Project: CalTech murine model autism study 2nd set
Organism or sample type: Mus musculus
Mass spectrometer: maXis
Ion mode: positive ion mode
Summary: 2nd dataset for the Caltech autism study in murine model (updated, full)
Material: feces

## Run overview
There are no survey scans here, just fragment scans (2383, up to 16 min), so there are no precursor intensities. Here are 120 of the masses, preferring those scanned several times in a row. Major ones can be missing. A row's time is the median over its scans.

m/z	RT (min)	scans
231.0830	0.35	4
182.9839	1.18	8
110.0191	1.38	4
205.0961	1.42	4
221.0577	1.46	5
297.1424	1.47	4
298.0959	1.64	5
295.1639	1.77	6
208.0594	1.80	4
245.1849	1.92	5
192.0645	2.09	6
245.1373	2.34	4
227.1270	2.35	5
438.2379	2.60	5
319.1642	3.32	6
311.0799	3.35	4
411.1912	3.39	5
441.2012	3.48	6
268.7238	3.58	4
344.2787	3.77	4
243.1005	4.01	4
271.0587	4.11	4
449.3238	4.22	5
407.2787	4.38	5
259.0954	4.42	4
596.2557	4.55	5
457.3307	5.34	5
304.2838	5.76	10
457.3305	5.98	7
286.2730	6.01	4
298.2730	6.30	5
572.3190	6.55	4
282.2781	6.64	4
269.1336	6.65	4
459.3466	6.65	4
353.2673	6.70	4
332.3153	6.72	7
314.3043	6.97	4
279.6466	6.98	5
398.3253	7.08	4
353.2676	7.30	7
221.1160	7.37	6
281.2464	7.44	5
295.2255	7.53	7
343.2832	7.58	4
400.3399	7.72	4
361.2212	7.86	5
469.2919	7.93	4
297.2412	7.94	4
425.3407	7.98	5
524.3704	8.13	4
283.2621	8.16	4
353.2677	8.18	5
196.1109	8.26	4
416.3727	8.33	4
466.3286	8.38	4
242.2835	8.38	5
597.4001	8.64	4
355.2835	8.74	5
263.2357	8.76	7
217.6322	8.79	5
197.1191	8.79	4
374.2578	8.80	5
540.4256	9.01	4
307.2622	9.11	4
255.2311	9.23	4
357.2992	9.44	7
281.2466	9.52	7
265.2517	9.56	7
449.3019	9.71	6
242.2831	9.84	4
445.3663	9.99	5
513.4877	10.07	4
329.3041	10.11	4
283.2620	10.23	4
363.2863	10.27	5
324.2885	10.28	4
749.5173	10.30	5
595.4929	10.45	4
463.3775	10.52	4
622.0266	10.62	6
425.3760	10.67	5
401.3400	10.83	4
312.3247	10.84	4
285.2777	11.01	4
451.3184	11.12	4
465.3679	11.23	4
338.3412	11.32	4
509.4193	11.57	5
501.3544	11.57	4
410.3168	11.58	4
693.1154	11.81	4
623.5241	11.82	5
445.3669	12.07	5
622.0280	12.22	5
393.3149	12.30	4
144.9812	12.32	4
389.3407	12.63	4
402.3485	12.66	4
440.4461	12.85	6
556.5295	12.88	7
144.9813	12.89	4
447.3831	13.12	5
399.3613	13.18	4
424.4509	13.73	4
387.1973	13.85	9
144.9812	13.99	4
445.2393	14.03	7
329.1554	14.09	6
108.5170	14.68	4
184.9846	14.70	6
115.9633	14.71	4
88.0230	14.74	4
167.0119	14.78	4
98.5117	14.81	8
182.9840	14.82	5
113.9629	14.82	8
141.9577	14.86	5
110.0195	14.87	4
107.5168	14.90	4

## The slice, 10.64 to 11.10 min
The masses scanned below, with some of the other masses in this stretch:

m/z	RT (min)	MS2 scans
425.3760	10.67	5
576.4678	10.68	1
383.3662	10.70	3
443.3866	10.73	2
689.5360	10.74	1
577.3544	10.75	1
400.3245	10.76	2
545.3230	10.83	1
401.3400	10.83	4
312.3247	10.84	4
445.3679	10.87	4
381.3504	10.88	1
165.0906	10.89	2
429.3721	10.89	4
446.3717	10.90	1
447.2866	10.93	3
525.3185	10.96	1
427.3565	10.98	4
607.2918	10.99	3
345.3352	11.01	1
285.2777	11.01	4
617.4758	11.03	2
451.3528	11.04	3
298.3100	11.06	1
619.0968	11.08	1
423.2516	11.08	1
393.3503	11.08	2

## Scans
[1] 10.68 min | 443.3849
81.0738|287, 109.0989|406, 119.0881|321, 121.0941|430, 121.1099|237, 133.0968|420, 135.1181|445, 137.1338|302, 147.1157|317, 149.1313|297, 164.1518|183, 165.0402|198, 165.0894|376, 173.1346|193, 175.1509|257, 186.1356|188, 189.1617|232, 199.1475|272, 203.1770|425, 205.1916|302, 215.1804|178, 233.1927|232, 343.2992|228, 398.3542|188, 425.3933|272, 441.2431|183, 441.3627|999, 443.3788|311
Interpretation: Tentative composition C30H51O2+. A better scan would help confirm this. Much of the strong signal is not assigned to this ion.

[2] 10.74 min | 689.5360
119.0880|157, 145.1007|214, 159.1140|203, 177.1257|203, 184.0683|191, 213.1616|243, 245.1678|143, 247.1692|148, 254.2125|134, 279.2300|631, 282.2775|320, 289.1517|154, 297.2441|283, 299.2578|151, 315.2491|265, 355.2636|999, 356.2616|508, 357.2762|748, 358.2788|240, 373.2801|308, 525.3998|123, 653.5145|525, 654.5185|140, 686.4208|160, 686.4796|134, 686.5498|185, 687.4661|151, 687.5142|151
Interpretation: Tentative composition C42H73O7+. A better scan would help confirm this.

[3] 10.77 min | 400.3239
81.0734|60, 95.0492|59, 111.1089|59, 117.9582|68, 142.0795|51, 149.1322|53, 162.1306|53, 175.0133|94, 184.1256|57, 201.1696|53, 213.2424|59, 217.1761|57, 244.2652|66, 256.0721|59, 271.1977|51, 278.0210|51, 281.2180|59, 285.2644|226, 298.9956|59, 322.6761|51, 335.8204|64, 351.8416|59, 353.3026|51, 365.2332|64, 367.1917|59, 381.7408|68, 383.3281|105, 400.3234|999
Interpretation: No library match. Formula: undetermined. Low-mass fragments fit 149.1322 C11H17+, 95.0492 C6H7O+.

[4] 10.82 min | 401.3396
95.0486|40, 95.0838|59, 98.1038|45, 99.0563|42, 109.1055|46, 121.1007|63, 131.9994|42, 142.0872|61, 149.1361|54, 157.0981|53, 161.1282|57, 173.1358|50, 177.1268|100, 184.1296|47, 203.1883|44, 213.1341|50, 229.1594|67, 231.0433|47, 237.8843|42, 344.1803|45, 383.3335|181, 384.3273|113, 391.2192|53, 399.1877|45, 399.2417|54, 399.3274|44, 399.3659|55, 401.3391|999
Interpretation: Composition C27H45O2+; not identified further.

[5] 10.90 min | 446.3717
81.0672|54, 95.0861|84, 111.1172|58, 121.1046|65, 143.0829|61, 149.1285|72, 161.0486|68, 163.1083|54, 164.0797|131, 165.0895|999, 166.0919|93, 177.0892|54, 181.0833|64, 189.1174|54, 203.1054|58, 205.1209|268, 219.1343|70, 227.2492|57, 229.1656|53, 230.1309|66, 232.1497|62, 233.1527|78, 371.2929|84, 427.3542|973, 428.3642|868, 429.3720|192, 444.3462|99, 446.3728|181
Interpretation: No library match. Formula candidates: C27H48N3O2+ 0.87. If right, neutral C27H47N3O2, [M+H]+. If C27H48N3O2+: fragments: 428.3642 C27H46N3O+, 371.2929 C25H39O2+, 233.1527 C15H21O2+, 205.1209 C13H17O2+, 203.1054 C13H15O2+, 165.0895 C10H13O2+, 149.1285 C6H17N2O2+, 111.1172 C8H15+.

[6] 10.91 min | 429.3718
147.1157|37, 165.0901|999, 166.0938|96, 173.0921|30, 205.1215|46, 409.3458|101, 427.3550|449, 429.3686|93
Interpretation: Composition C29H49O2+; not identified further.
Fragment ions: 165.0901 C10H13O2+ | 205.1215 C13H17O2+ | 429.3686 C29H49O2+ (precursor)

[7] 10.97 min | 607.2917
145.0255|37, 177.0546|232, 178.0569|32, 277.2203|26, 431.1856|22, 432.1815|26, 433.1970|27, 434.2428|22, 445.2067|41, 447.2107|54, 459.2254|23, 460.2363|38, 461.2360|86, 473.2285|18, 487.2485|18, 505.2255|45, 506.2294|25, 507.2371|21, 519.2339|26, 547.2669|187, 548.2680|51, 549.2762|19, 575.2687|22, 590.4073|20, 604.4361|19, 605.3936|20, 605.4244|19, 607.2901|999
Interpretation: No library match. Formula: undetermined. Precursor loses C2H4O2 to 547.2669, C6H10O4 to 461.2360.

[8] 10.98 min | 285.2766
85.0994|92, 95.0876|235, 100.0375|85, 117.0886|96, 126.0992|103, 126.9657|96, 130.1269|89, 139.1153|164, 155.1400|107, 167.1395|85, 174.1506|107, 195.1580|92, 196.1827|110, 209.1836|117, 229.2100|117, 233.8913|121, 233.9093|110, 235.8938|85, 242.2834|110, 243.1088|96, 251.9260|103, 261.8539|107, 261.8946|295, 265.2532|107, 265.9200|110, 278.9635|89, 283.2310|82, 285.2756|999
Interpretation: Composition C18H37O2+; not identified further. A better scan would help confirm this. Much of the strong signal is not assigned to this ion.

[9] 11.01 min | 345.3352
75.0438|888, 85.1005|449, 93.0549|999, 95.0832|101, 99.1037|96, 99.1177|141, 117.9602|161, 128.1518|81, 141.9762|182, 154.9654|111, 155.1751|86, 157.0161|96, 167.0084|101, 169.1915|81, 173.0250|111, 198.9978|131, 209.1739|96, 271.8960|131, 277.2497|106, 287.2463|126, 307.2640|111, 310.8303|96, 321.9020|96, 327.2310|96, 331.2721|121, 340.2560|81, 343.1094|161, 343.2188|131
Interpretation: Probably MG O-18:0, C21H44O3, as [M+H]+.
Fragment ions: 75.0438 C3H7O2+ | 85.1005 C6H13+ | 93.0549 C3H9O3+

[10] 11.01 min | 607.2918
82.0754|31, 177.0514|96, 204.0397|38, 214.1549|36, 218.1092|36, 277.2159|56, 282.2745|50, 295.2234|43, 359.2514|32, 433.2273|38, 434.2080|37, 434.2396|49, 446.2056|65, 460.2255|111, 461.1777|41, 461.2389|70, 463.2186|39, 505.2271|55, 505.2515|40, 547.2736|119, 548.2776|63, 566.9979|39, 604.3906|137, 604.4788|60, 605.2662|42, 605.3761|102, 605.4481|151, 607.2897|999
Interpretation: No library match. Formula: undetermined.

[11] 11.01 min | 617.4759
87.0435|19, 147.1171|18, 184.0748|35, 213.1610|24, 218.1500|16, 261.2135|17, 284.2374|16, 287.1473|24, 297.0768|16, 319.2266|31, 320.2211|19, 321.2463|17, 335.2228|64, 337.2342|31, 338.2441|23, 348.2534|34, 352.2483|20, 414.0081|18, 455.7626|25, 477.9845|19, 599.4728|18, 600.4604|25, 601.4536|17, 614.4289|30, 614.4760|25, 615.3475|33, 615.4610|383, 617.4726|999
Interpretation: Tentative composition C36H66NaO6+. A better scan would help confirm this.

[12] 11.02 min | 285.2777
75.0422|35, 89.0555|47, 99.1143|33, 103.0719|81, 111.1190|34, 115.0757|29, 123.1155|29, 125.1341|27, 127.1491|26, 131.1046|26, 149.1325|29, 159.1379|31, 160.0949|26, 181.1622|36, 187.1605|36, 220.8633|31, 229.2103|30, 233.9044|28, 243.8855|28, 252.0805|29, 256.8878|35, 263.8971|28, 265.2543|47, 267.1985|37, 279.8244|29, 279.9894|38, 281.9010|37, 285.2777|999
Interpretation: Tentative composition C18H37O2+.

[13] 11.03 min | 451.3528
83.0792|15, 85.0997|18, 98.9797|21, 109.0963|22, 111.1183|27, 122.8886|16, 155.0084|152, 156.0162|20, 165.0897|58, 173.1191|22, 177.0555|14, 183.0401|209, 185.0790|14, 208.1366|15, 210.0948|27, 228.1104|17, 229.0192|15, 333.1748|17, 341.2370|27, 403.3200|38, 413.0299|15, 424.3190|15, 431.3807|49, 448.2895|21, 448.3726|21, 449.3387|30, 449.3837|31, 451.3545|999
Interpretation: Composition C29H48NaO2+; not identified further. Another ion of the same compound would help confirm this.

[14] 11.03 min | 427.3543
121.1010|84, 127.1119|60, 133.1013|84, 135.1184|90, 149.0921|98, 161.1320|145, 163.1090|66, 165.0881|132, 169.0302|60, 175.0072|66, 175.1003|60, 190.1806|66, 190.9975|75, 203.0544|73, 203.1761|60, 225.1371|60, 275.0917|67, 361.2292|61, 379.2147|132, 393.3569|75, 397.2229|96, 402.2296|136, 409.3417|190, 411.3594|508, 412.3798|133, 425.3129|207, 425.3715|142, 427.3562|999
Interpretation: Tentative composition C29H47O2+.

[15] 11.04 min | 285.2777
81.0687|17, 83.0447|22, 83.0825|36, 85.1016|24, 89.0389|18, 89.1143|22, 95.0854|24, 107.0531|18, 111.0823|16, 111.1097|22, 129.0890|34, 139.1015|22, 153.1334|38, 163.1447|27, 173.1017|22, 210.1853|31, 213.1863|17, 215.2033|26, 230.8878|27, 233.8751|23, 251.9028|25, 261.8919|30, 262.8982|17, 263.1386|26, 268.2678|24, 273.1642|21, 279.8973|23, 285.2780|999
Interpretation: Tentative composition C18H37O2+.

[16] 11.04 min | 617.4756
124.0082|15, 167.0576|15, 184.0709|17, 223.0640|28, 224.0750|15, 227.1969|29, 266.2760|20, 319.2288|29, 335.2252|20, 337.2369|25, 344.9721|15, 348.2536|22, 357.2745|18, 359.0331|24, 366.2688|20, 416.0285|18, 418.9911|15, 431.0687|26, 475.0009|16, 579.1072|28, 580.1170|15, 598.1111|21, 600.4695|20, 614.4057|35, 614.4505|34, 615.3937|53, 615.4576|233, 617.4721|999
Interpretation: Tentative composition C36H66NaO6+. A better scan would help confirm this.

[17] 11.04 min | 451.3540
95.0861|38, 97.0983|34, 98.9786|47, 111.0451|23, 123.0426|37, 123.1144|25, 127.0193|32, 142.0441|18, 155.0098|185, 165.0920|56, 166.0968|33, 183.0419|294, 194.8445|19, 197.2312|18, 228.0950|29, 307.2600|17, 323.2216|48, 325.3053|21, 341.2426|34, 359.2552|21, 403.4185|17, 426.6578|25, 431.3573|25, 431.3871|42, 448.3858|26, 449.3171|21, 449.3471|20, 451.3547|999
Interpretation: Composition C29H48NaO2+; not identified further. Another ion of the same compound would help confirm this.
Fragment ions: 95.0861 C7H11+ | 123.0426 C7H7O2+ | 183.0419 C10H8NaO2+ | 341.2426 C21H34NaO2+ | 451.3547 C29H48NaO2+ (precursor)

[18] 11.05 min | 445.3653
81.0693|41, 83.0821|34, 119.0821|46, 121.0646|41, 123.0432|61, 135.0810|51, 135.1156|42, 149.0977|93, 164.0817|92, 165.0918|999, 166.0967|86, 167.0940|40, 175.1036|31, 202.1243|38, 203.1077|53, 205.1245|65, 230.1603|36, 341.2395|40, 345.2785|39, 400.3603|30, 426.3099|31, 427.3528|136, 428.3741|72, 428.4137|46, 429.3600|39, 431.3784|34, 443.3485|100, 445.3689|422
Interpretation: Composition C29H49O3+; not identified further. A better scan would help confirm this.

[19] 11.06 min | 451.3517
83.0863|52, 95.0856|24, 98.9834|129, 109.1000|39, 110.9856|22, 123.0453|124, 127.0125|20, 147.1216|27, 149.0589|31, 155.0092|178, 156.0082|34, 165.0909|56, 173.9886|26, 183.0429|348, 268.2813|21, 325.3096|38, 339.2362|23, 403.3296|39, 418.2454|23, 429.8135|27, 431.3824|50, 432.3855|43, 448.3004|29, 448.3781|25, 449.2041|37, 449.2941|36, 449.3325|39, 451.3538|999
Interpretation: Composition C29H48NaO2+; not identified further. Another ion of the same compound would help confirm this.

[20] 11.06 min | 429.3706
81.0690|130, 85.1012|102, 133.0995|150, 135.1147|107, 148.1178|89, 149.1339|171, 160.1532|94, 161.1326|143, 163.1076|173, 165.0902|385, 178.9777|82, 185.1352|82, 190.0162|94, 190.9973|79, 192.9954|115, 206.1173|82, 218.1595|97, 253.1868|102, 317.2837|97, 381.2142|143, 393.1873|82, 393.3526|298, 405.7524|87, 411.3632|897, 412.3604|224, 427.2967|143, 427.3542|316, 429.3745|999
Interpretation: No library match. Formula: undetermined. Low-mass fragments fit 161.1326 C12H17+, 85.1012 C6H13+, 81.0690 C6H9+.

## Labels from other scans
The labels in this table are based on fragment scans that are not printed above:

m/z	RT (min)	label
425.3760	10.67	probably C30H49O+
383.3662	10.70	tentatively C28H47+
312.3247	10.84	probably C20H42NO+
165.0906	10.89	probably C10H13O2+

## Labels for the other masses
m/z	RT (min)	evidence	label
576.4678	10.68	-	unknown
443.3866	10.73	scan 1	tentatively C30H51O2+ (the spectrum may be mixed)
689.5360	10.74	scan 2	tentatively C42H73O7+
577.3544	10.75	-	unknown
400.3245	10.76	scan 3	unknown
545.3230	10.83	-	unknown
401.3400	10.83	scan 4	probably C27H45O2+
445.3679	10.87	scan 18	probably C29H49O3+
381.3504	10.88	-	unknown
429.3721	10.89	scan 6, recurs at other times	C29H49O2+ (perhaps background, or a peak's tail)
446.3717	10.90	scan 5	unknown
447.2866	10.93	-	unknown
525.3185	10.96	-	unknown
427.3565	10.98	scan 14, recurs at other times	tentatively C29H47O2+ (perhaps background, or a peak's tail)
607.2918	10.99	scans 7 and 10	unknown
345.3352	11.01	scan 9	likely MG O-18:0, C21H44O3 [M+H]+
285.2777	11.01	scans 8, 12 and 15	probably C18H37O2+ (the spectrum may be mixed)
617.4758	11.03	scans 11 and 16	tentatively C36H66NaO6+
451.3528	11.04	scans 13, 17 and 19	probably C29H48NaO2+
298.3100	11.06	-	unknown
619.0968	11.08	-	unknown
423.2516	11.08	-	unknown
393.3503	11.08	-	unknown